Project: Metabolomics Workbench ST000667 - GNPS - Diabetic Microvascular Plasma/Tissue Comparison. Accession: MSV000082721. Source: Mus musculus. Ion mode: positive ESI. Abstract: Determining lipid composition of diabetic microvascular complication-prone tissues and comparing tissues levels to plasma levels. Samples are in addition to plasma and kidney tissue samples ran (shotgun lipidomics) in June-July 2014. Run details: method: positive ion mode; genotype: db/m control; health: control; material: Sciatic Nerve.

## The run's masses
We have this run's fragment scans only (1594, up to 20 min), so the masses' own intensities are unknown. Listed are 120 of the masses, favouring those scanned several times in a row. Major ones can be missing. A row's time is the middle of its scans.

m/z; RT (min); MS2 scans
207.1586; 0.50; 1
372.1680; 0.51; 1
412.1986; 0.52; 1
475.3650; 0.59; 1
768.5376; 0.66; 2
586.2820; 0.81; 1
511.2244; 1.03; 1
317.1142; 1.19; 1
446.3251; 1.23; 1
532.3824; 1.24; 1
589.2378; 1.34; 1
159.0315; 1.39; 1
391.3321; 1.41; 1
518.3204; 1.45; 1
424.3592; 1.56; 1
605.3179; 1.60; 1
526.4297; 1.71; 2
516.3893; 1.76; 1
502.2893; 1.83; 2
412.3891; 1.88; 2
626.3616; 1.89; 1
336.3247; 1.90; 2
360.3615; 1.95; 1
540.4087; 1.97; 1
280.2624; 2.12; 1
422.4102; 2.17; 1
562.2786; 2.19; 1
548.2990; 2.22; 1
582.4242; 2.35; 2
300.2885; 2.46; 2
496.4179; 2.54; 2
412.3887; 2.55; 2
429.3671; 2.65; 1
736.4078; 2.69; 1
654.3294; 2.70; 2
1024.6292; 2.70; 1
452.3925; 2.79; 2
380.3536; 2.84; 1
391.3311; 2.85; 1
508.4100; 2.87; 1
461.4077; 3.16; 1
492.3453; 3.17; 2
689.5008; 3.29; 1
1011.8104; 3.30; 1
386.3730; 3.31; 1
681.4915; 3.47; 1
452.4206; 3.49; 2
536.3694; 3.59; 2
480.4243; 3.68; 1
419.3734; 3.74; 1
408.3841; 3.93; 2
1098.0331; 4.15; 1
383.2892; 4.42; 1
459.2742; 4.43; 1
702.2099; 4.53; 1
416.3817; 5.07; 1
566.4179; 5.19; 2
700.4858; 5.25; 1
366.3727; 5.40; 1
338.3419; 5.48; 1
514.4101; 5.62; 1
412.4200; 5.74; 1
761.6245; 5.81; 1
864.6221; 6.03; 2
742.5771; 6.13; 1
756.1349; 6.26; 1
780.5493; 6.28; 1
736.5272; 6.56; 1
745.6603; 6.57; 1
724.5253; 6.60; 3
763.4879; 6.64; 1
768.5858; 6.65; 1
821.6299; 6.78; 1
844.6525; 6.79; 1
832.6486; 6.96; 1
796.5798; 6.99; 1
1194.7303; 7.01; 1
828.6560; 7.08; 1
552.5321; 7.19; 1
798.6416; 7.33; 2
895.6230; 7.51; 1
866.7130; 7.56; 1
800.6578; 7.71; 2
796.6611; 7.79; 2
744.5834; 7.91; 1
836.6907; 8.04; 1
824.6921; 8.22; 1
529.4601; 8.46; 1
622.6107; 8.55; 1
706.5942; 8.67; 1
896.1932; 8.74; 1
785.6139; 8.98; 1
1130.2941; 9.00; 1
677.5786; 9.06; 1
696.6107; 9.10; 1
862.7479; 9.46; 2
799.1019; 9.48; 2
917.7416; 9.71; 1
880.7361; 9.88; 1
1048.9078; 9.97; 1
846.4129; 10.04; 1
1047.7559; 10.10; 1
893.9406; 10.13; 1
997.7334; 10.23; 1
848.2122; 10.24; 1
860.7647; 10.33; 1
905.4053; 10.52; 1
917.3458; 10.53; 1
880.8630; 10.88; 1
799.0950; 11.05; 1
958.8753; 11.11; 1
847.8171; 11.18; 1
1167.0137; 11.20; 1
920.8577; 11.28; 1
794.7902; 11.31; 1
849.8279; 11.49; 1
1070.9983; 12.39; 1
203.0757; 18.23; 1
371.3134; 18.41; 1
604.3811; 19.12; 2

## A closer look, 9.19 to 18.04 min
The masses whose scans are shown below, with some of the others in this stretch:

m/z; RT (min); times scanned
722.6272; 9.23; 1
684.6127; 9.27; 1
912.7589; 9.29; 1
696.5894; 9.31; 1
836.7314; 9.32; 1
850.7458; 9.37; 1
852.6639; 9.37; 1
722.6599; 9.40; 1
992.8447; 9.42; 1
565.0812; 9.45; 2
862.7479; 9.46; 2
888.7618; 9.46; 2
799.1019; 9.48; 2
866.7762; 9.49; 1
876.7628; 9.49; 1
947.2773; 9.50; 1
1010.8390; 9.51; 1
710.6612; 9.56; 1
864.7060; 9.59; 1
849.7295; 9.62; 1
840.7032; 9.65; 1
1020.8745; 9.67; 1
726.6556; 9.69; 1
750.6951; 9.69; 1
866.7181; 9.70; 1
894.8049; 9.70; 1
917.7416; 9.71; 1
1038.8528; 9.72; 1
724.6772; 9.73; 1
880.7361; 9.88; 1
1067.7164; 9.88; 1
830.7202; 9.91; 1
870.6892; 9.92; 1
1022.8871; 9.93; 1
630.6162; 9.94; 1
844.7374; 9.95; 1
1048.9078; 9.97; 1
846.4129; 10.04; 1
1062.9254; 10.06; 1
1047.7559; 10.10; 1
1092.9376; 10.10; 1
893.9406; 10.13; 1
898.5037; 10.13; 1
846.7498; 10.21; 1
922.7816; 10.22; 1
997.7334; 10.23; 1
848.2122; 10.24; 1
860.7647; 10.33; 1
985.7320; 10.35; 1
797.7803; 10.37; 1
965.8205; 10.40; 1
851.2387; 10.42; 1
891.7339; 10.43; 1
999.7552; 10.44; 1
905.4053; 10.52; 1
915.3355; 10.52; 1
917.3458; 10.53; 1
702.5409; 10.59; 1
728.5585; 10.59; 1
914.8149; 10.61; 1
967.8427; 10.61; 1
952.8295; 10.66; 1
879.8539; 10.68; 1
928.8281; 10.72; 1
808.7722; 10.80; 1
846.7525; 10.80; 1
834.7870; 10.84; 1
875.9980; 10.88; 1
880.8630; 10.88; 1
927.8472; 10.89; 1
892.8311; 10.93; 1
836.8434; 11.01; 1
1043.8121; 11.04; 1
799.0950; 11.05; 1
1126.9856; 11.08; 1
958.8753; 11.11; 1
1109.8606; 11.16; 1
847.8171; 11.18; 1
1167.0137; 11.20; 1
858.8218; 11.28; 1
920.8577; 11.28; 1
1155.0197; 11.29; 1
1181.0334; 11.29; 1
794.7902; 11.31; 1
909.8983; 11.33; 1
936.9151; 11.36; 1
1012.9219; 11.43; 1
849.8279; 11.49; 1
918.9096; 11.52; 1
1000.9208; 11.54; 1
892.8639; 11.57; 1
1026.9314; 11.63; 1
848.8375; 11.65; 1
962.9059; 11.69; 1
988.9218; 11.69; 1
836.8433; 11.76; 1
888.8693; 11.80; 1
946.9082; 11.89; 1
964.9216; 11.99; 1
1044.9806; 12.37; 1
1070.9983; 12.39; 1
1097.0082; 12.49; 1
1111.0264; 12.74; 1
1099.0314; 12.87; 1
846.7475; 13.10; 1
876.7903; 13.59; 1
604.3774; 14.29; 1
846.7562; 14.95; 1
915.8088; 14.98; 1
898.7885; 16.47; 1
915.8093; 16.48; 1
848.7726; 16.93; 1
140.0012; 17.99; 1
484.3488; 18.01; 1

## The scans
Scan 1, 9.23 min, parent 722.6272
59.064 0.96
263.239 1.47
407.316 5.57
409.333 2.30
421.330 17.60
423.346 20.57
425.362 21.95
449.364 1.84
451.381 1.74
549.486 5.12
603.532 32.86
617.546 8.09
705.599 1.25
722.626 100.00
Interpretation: Ion C44H84NO6+, likely [M+NH4]+ of C44H80O6; structure open. Confidence 0.97. Class: Glycerolipids.
Peak assignments:
- m/z 722.626 precursor
- m/z 603.532 C39H71O4+
- m/z 549.486 C35H65O4+
- m/z 451.381 C28H51O4+
- m/z 449.364 C28H49O4+
- m/z 425.362 C26H49O4+
- m/z 423.346 C26H47O4+
- m/z 421.330 C26H45O4+
- m/z 409.333 C25H45O4+
- m/z 407.316 C25H43O4+
- m/z 263.239 C18H31O+

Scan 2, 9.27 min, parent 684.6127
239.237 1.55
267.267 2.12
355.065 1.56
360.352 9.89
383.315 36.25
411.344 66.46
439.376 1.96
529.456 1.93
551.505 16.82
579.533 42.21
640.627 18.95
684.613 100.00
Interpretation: Composition C41H82NO6+; not identified further. Confidence 0.99. Class: Glycerolipids.
Peak assignments:
- m/z 684.613 precursor
- m/z 640.627 C40H82NO4+ (loss of CO2)
- m/z 579.533 C37H71O4+
- m/z 551.505 C35H67O4+
- m/z 383.315 C23H43O4+

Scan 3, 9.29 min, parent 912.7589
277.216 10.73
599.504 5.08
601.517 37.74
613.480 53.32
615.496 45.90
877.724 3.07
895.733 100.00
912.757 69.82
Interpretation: [M+NH4]+ of C57H98O7. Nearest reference: TG 54:6;O; the fit is partial. Class: triacylglycerol.
Peak assignments:
- m/z 912.757 precursor
- m/z 895.733 C57H99O7+ (loss of NH3)
- m/z 615.496 C39H67O5+
- m/z 613.480 C39H65O5+
- m/z 601.517 C39H69O4+
- m/z 599.504 C39H67O4+
- m/z 277.216 C18H29O2+

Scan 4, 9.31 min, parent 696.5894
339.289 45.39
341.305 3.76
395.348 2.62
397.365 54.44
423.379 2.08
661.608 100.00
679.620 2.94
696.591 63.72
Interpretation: Composition C45H78NO4+; not identified further. A better scan would help confirm this.

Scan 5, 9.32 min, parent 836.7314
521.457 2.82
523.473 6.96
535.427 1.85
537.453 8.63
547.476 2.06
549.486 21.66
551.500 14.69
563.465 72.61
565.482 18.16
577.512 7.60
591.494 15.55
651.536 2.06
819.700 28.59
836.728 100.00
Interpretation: The ion is best explained as C51H98NO7+.
Peak assignments:
- m/z 836.728 precursor
- m/z 565.482 C35H65O5+
- m/z 563.465 C35H63O5+
- m/z 551.500 C35H67O4+
- m/z 549.486 C35H65O4+
- m/z 537.453 C33H61O5+
- m/z 523.473 C33H63O4+

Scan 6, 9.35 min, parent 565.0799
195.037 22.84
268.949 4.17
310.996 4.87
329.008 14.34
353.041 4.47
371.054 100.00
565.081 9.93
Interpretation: Tentative formulas, best first: C16H27N2O16P2+ 0.14. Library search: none.

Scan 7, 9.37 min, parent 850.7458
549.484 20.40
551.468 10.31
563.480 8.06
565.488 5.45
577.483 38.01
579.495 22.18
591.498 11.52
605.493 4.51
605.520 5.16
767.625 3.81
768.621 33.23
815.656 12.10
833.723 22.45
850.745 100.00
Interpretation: Composition C52H100NO7+; not identified further. Confidence 0.93.
Peak assignments:
- m/z 850.745 precursor
- m/z 833.723 C52H97O7+ (loss of NH3)
- m/z 591.498 C37H67O5+
- m/z 579.495 C36H67O5+
- m/z 577.483 C36H65O5+
- m/z 551.468 C34H63O5+

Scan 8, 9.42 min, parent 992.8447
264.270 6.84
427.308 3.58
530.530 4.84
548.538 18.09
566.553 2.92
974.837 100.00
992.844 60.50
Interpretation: Ion C60H114NO9+, likely [M+H]+ of C60H113NO9; structure open. Confidence 0.98. Class: Sphingolipids.
Peak assignments:
- m/z 992.844 precursor
- m/z 974.837 C60H112NO8+ (loss of H2O)
- m/z 548.538 C36H70NO2+
- m/z 264.270 C18H34N+
Chance of each structure for C60H113NO9 [M+H]+:
- CCCCCCCCC=CCCCCCCCC(=O)OCC1OC(OCC(NC(=O)CCCCCCCCCCCCCCCCC)C(O)C=CCCCCCCCCCCCCC)C(O)C(O)C1O (in silico): 0.09
- CCCCCCC=CCCCCCCCCCC(=O)OC1C(OCC(NC(=O)CCCCCCCCCCCCCCCCC)C(O)C=CCCCCCCCCCCCCC)OC(CO)C(O)C1O (in silico): 0.06
- not listed: 0.85

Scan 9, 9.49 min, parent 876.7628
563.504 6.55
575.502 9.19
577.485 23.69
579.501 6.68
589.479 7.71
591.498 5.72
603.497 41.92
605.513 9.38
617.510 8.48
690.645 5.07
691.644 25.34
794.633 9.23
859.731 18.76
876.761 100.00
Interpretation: Composition C54H102NO7+; not identified further. Confidence 0.95. Class: Glycerolipids.
Peak assignments:
- m/z 876.761 precursor
- m/z 617.510 C39H69O5+
- m/z 605.513 C38H69O5+
- m/z 603.497 C38H67O5+
- m/z 591.498 C37H67O5+
- m/z 579.501 C36H67O5+
- m/z 577.485 C36H65O5+
- m/z 575.502 C37H67O4+
- m/z 563.504 C36H67O4+

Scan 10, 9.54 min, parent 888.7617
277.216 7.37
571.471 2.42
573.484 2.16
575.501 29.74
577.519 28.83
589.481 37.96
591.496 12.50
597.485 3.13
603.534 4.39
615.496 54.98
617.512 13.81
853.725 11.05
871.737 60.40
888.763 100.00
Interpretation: Ion C55H102NO7+, likely [M+NH4]+ of C55H98O7; structure open. Confidence 0.99. Class: Glycerolipids.
Peak assignments:
- m/z 888.763 precursor
- m/z 871.737 C55H99O7+ (loss of NH3)
- m/z 853.725 C55H97O6+ (loss of H2O + NH3)
- m/z 617.512 C39H69O5+
- m/z 615.496 C39H67O5+
- m/z 603.534 C39H71O4+
- m/z 591.496 C37H67O5+
- m/z 589.481 C37H65O5+
- m/z 577.519 C37H69O4+
- m/z 575.501 C37H67O4+
- m/z 571.471 C37H63O4+
- m/z 277.216 C18H29O2+

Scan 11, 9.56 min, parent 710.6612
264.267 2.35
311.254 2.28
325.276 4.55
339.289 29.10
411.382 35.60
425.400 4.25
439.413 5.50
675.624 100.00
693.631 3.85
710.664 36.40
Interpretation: [M+NH4]+ of DG 18:1_23:0, C44H84O5 (rule-based lipid annotation).
Peak assignments:
- m/z 710.664 precursor
- m/z 439.413 C28H55O3+
- m/z 425.400 C27H53O3+
- m/z 411.382 C26H51O3+
- m/z 339.289 C21H39O3+

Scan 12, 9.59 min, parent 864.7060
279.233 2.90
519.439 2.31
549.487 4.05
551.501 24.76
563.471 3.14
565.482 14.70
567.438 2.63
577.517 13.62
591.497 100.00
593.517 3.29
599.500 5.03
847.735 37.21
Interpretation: Ion formula probably C55H94NO6+.
Peak assignments:
- m/z 591.497 C37H67O5+
- m/z 577.517 C37H69O4+
- m/z 565.482 C35H65O5+
- m/z 551.501 C35H67O4+
- m/z 549.487 C35H65O4+

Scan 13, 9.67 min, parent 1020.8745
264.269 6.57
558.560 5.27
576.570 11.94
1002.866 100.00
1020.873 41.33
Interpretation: Ion C62H118NO9+, likely [M+H]+ of C62H117NO9; structure open. Confidence 0.96. Class: Sphingolipids.
Peak assignments:
- m/z 1020.873 precursor
- m/z 1002.866 C62H116NO8+ (loss of H2O)
- m/z 576.570 C38H74NO2+
- m/z 264.269 C18H34N+
Chance of each structure for C62H117NO9 [M+H]+:
- CCCCCCC=CCCCCCCCCCC(=O)OC1C(OCC(NC(=O)CCCCCCCCCCCCCCCCCCC)C(O)C=CCCCCCCCCCCCCC)OC(CO)C(O)C1O (in silico): 0.09
- CCCCCCCCC=CCCCCCCCC(=O)OCC1OC(OCC(NC(=O)CCCCCCCCCCCCCCCCCCC)C(O)C=CCCCCCCCCCCCCC)C(O)C(O)C1O (in silico): 0.05
- not listed: 0.86

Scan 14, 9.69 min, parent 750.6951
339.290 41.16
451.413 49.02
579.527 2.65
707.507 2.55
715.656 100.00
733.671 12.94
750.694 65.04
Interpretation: Lipid: DG 18:1_26:1 (C47H88O5, [M+NH4]+).
Peak assignments:
- m/z 750.694 precursor
- m/z 733.671 C47H89O5+ (loss of NH3)
- m/z 715.656 C47H87O4+ (loss of H2O + NH3)
- m/z 451.413 C29H55O3+
- m/z 339.290 C21H39O3+

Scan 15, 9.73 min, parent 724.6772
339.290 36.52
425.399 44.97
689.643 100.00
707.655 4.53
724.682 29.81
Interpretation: Ion C45H90NO5+, likely [M+NH4]+ of C45H86O5; structure open. Confidence 1.00. Class: Glycerolipids.
Peak assignments:
- m/z 724.682 precursor
- m/z 707.655 C45H87O5+ (loss of NH3)
- m/z 689.643 C45H85O4+ (loss of H2O + NH3)
- m/z 425.399 C27H53O3+
- m/z 339.290 C21H39O3+

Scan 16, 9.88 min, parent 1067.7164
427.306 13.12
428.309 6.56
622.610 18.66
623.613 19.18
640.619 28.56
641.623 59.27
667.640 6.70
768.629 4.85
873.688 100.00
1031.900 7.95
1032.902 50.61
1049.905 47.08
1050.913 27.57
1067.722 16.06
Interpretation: Ion formula probably C54H103N2O18+. Confidence 0.56.
Peak assignments:
- m/z 1067.722 precursor
- m/z 873.688 C52H93N2O8+
- m/z 667.640 C46H83O2+
- m/z 640.619 C44H80O2+•
- m/z 622.610 C40H80NO3+
- m/z 427.306 C24H43O6+

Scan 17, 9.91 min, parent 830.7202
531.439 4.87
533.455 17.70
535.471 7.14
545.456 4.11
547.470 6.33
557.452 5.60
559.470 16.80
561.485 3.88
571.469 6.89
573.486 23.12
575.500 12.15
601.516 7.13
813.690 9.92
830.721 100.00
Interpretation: Composition C52H96NO6+; not identified further. Confidence 0.99. Class: Glycerolipids.
Peak assignments:
- m/z 830.721 precursor
- m/z 601.516 C39H69O4+
- m/z 575.500 C37H67O4+
- m/z 573.486 C37H65O4+
- m/z 571.469 C37H63O4+
- m/z 561.485 C36H65O4+
- m/z 559.470 C36H63O4+
- m/z 547.470 C35H63O4+
- m/z 545.456 C35H61O4+
- m/z 535.471 C34H63O4+
- m/z 533.455 C34H61O4+
- m/z 531.439 C34H59O4+

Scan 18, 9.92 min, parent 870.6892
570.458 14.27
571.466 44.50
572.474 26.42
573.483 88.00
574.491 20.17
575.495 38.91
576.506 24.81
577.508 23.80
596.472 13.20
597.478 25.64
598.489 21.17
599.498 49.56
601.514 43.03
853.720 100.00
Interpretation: Ion formula probably C52H97KNO6+. This ion alone may not settle the call.

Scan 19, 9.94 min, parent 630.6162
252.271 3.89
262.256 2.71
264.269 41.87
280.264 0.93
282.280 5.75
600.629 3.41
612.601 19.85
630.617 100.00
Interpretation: Formula only (level 4): ion C42H80NO2+; adduct uncertain.
Peak assignments:
- m/z 630.617 precursor
- m/z 282.280 C18H36NO+
- m/z 264.269 C18H34N+

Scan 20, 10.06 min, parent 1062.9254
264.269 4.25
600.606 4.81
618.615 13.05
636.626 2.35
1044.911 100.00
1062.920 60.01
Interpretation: Ion C65H124NO9+, likely [M+H]+ of C65H123NO9; structure open. Confidence 0.96. Class: Sphingolipids.
Peak assignments:
- m/z 1062.920 precursor
- m/z 1044.911 C65H122NO8+ (loss of H2O)
- m/z 618.615 C41H80NO2+
- m/z 600.606 C41H78NO+
- m/z 264.269 C18H34N+
Chance of each structure for C65H123NO9 [M+H]+:
- CCCCCCC=CCCCCCCCCCC(=O)OC1C(OCC(NC(=O)CCCCCCCCCCCCCCCCCCCCCC)C(O)C=CCCCCCCCCCCCCC)OC(CO)C(O)C1O (in silico): 0.09
- CCCCCCCCC=CCCCCCCCC(=O)OCC1OC(OCC(NC(=O)CCCCCCCCCCCCCCCCCCCCCC)C(O)C=CCCCCCCCCCCCCC)C(O)C(O)C1O (in silico): 0.04
- not listed: 0.87

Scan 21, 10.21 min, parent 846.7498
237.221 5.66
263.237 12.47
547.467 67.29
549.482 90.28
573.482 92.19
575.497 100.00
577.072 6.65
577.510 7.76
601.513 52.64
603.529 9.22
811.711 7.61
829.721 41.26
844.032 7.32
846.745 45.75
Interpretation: Composition C53H100NO6+; not identified further. A better scan would help confirm this. Some main peaks are unassigned, so the spectrum may be mixed.

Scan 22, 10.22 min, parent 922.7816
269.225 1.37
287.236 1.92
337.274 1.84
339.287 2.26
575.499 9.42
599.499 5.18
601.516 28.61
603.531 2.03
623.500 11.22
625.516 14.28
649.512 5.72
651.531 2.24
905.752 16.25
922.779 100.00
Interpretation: Formula only (level 4): ion C59H104NO6+; adduct uncertain.
Peak assignments:
- m/z 922.779 precursor
- m/z 651.531 C43H71O4+
- m/z 625.516 C41H69O4+
- m/z 623.500 C41H67O4+
- m/z 603.531 C39H71O4+
- m/z 601.516 C39H69O4+
- m/z 337.274 C21H37O3+
- m/z 287.236 C20H31O+

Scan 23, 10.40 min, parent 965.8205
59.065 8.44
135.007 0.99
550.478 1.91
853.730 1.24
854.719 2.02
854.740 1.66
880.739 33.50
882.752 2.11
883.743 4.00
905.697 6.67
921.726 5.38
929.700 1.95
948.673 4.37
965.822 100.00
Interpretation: Composition C61H109N2O6+; not identified further. This ion alone may not settle the call. Confidence 0.91.
Peak assignments:
- m/z 965.822 precursor
- m/z 883.743 C59H97NO4+•
- m/z 882.752 C56H100NO6+ (loss of C5H9N)
- m/z 880.739 C56H98NO6+ (loss of C5H11N)
- m/z 854.740 C58H96NO3+
- m/z 854.719 C54H96NO6+

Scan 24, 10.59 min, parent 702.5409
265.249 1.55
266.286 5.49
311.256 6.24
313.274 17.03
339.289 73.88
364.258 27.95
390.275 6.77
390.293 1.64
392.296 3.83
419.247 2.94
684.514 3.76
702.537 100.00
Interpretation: [M+H]+ of PE O-34:2, C39H76NO7P; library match, given at the level the spectrum supports. Class: ether phosphatidylethanolamine.
Peak assignments:
- m/z 702.537 precursor
- m/z 390.275 C20H41NO4P+
- m/z 339.289 C21H39O3+
- m/z 313.274 C19H37O3+
- m/z 311.256 C19H35O3+
- m/z 266.286 C18H36N+

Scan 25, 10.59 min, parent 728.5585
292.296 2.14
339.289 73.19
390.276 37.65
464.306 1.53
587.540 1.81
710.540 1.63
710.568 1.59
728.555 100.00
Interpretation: [M+H]+ of PE O-36:3, C41H78NO7P. Confidence 0.94.
Peak assignments:
- m/z 728.555 precursor
- m/z 390.276 C20H41NO4P+
- m/z 339.289 C21H39O3+

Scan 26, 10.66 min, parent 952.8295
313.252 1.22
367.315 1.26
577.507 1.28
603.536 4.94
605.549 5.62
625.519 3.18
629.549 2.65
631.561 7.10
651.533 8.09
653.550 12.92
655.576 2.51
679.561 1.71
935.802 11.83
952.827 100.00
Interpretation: Lipid: TG 58:6 (C61H106O6, [M+NH4]+).
Peak assignments:
- m/z 952.827 precursor
- m/z 935.802 C61H107O6+ (loss of NH3)
- m/z 653.550 C43H73O4+
- m/z 651.533 C43H71O4+
- m/z 629.549 C41H73O4+
- m/z 625.519 C41H69O4+
- m/z 605.549 C39H73O4+
- m/z 603.536 C39H71O4+
- m/z 313.252 C22H33O+

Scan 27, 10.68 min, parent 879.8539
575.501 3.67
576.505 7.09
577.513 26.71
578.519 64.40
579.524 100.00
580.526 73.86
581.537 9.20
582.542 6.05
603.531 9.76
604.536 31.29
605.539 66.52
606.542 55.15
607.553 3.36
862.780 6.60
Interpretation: Ion formula probably C56H112NO5+. What was isolated is the M+1 isotope of that ion.

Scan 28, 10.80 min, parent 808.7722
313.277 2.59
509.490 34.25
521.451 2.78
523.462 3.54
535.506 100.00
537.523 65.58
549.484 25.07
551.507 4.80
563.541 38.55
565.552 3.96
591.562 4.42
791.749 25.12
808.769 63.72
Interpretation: C51H98O5, seen as [M+NH4]+: TG O-48:1. (ether triacylglycerol).
Peak assignments:
- m/z 808.769 precursor
- m/z 563.541 C37H71O3+
- m/z 537.523 C35H69O3+
- m/z 535.506 C35H67O3+

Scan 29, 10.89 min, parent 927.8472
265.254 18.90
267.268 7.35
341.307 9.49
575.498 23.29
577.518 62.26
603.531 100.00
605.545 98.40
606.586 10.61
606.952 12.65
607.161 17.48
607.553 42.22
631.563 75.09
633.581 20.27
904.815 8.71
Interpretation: Ion formula probably C59H111N2O5+. This ion alone may not settle the call.

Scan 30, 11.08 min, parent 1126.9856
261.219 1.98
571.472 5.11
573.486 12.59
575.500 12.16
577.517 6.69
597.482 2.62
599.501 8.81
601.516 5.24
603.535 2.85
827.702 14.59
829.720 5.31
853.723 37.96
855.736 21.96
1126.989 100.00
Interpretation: Ion formula probably C71H132NO8+. Confidence 0.67. Class: Glycerolipids.
Peak assignments:
- m/z 1126.989 precursor
- m/z 855.736 C54H97NO6+•
- m/z 853.723 C55H97O6+
- m/z 829.720 C52H95NO6+•
- m/z 827.702 C52H93NO6+•

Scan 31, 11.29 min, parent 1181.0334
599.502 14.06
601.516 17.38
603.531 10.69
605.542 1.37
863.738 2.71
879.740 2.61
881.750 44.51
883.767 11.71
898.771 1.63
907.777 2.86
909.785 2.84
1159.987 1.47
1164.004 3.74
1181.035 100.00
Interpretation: Ion formula probably C75H138NO8+. Confidence 0.65. Class: Glycerolipids.
Peak assignments:
- m/z 1181.035 precursor
- m/z 907.777 C59H103O6+
- m/z 883.767 C56H101NO6+•
- m/z 881.750 C56H99NO6+•
- m/z 879.740 C57H99O6+
- m/z 863.738 C53H99O8+

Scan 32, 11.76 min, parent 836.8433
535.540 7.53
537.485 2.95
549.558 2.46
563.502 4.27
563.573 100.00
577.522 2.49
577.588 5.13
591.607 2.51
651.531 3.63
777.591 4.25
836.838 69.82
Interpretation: Ion formula probably C54H110NO4+. Confidence 0.60.
Peak assignments:
- m/z 836.838 precursor
- m/z 563.573 C38H75O2+

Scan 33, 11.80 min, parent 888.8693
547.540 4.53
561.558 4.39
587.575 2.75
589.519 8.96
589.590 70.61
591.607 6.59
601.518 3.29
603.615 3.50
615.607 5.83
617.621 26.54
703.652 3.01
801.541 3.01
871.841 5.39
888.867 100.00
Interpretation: Formula: undetermined. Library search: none. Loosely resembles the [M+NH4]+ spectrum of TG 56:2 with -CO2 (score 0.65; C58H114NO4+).

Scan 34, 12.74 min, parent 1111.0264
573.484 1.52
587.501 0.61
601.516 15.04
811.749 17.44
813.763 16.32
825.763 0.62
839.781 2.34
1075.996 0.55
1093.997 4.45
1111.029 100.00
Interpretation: Ion formula probably C72H136NO6+.

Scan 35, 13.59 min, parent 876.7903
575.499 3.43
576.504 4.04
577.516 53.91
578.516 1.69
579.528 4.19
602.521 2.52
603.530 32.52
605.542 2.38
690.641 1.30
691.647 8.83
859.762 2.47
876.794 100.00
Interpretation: Ion formula probably C55H104NO6+.

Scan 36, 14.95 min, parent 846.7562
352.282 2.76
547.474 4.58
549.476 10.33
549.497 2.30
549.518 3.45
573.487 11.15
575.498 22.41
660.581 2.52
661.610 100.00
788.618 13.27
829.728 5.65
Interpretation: Ion formula probably C53H100NO6+. A better scan would help confirm this. Confidence 0.65.
Peak assignments:
- m/z 829.728 C53H97O6+ (loss of NH3)
- m/z 661.610 C43H81O4+
- m/z 573.487 C37H65O4+
- m/z 549.476 C34H63NO4+•
- m/z 547.474 C35H63O4+

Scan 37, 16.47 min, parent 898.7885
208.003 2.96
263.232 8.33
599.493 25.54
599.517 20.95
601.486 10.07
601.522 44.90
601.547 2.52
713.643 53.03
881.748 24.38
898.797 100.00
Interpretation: Formula: undetermined. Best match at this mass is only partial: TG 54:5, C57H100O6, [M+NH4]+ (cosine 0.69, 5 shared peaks).

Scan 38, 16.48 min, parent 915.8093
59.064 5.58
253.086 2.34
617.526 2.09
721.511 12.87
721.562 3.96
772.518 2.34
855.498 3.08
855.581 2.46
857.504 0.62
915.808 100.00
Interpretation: Composition C57H107N2O6+; not identified further. This ion alone may not settle the call.

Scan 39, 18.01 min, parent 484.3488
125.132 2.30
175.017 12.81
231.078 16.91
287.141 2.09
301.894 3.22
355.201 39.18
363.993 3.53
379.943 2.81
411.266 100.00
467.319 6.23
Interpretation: Tentative formulas, best first: C29H46N3O3+ 0.38. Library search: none.

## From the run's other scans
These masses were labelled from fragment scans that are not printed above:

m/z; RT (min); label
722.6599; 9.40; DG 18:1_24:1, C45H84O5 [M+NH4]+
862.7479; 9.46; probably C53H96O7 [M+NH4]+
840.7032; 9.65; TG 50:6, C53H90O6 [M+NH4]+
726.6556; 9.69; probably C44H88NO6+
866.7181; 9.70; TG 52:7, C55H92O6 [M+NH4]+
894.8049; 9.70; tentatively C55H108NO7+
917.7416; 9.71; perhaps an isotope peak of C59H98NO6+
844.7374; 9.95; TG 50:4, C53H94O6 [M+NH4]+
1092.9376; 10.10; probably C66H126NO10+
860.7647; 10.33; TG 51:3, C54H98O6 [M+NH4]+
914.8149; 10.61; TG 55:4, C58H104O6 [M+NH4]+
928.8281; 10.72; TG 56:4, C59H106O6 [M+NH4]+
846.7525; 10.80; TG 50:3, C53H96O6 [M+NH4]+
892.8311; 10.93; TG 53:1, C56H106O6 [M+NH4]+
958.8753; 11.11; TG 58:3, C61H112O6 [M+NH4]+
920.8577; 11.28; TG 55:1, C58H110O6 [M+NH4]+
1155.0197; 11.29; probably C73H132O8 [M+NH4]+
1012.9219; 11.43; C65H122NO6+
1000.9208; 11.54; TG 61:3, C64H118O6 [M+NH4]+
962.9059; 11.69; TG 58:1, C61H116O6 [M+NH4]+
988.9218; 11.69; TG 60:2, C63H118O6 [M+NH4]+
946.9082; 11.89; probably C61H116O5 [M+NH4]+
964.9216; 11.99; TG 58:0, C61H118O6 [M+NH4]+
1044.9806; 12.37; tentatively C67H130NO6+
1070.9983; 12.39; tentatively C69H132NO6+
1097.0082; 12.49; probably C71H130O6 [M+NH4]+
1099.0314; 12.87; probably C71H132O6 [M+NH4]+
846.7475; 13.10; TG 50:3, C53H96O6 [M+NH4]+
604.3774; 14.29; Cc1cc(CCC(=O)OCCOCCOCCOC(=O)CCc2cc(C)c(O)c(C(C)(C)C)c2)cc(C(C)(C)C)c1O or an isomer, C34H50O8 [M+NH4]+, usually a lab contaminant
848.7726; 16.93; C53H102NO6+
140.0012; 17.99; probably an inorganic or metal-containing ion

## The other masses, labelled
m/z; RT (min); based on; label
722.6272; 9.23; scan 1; probably C44H80O6 [M+NH4]+
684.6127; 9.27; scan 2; C41H82NO6+
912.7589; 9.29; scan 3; tentatively TG 54:6;O or an isomer, C57H98O7 [M+NH4]+
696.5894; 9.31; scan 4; probably C45H78NO4+
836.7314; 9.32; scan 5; C51H98NO7+
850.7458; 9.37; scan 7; C52H100NO7+
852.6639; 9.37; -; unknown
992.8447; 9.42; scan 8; probably C60H113NO9 [M+H]+
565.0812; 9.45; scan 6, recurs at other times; unknown (perhaps background, or a peak's tail)
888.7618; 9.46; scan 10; probably C55H98O7 [M+NH4]+
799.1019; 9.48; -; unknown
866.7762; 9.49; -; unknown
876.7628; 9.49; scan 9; C54H102NO7+
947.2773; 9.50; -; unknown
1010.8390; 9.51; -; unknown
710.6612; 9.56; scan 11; DG 18:1_23:0, C44H84O5 [M+NH4]+
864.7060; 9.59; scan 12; tentatively C55H94NO6+
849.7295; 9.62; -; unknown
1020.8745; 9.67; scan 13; probably C62H117NO9 [M+H]+
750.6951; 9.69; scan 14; DG 18:1_26:1, C47H88O5 [M+NH4]+
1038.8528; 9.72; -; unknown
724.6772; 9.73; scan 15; probably C45H86O5 [M+NH4]+
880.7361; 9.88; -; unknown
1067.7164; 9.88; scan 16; tentatively C54H103N2O18+
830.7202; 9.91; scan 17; C52H96NO6+
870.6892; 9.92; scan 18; tentatively C52H97KNO6+
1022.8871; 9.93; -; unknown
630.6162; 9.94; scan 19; C42H80NO2+
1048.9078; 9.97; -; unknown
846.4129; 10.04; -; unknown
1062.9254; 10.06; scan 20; probably C65H123NO9 [M+H]+
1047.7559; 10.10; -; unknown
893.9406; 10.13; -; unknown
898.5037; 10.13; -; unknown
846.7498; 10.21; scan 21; probably C53H100NO6+ (the spectrum may be mixed)
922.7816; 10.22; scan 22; C59H104NO6+
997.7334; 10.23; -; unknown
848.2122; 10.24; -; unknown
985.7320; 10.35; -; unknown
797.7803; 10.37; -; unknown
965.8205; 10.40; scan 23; probably C61H109N2O6+
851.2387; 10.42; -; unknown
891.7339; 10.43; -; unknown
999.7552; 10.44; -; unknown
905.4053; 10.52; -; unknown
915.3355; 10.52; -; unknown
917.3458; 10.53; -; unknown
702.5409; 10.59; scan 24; putatively PE O-34:2, C39H76NO7P [M+H]+
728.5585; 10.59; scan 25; PE O-36:3, C41H78NO7P [M+H]+
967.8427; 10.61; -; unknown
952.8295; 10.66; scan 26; TG 58:6, C61H106O6 [M+NH4]+
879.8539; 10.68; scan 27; perhaps an isotope peak of C56H112NO5+
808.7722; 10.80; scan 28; putatively TG O-48:1, C51H98O5 [M+NH4]+
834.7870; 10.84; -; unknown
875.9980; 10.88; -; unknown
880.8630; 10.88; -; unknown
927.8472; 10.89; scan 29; tentatively C59H111N2O5+
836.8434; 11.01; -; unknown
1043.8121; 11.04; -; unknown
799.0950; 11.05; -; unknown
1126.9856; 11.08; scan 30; tentatively C71H132NO8+
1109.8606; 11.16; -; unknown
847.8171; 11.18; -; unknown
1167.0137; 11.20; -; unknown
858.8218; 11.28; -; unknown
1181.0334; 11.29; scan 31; tentatively C75H138NO8+
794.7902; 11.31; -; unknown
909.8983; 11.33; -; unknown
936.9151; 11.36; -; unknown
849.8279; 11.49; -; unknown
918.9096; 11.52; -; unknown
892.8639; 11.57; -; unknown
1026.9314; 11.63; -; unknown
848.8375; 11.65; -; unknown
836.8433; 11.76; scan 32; tentatively C54H110NO4+
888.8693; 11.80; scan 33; unknown
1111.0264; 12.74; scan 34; tentatively C72H136NO6+
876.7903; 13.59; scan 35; perhaps an isotope peak of C55H104NO6+
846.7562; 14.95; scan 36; tentatively C53H100NO6+
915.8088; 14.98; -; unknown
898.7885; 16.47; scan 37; unknown
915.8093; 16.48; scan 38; probably C57H107N2O6+
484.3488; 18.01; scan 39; unknown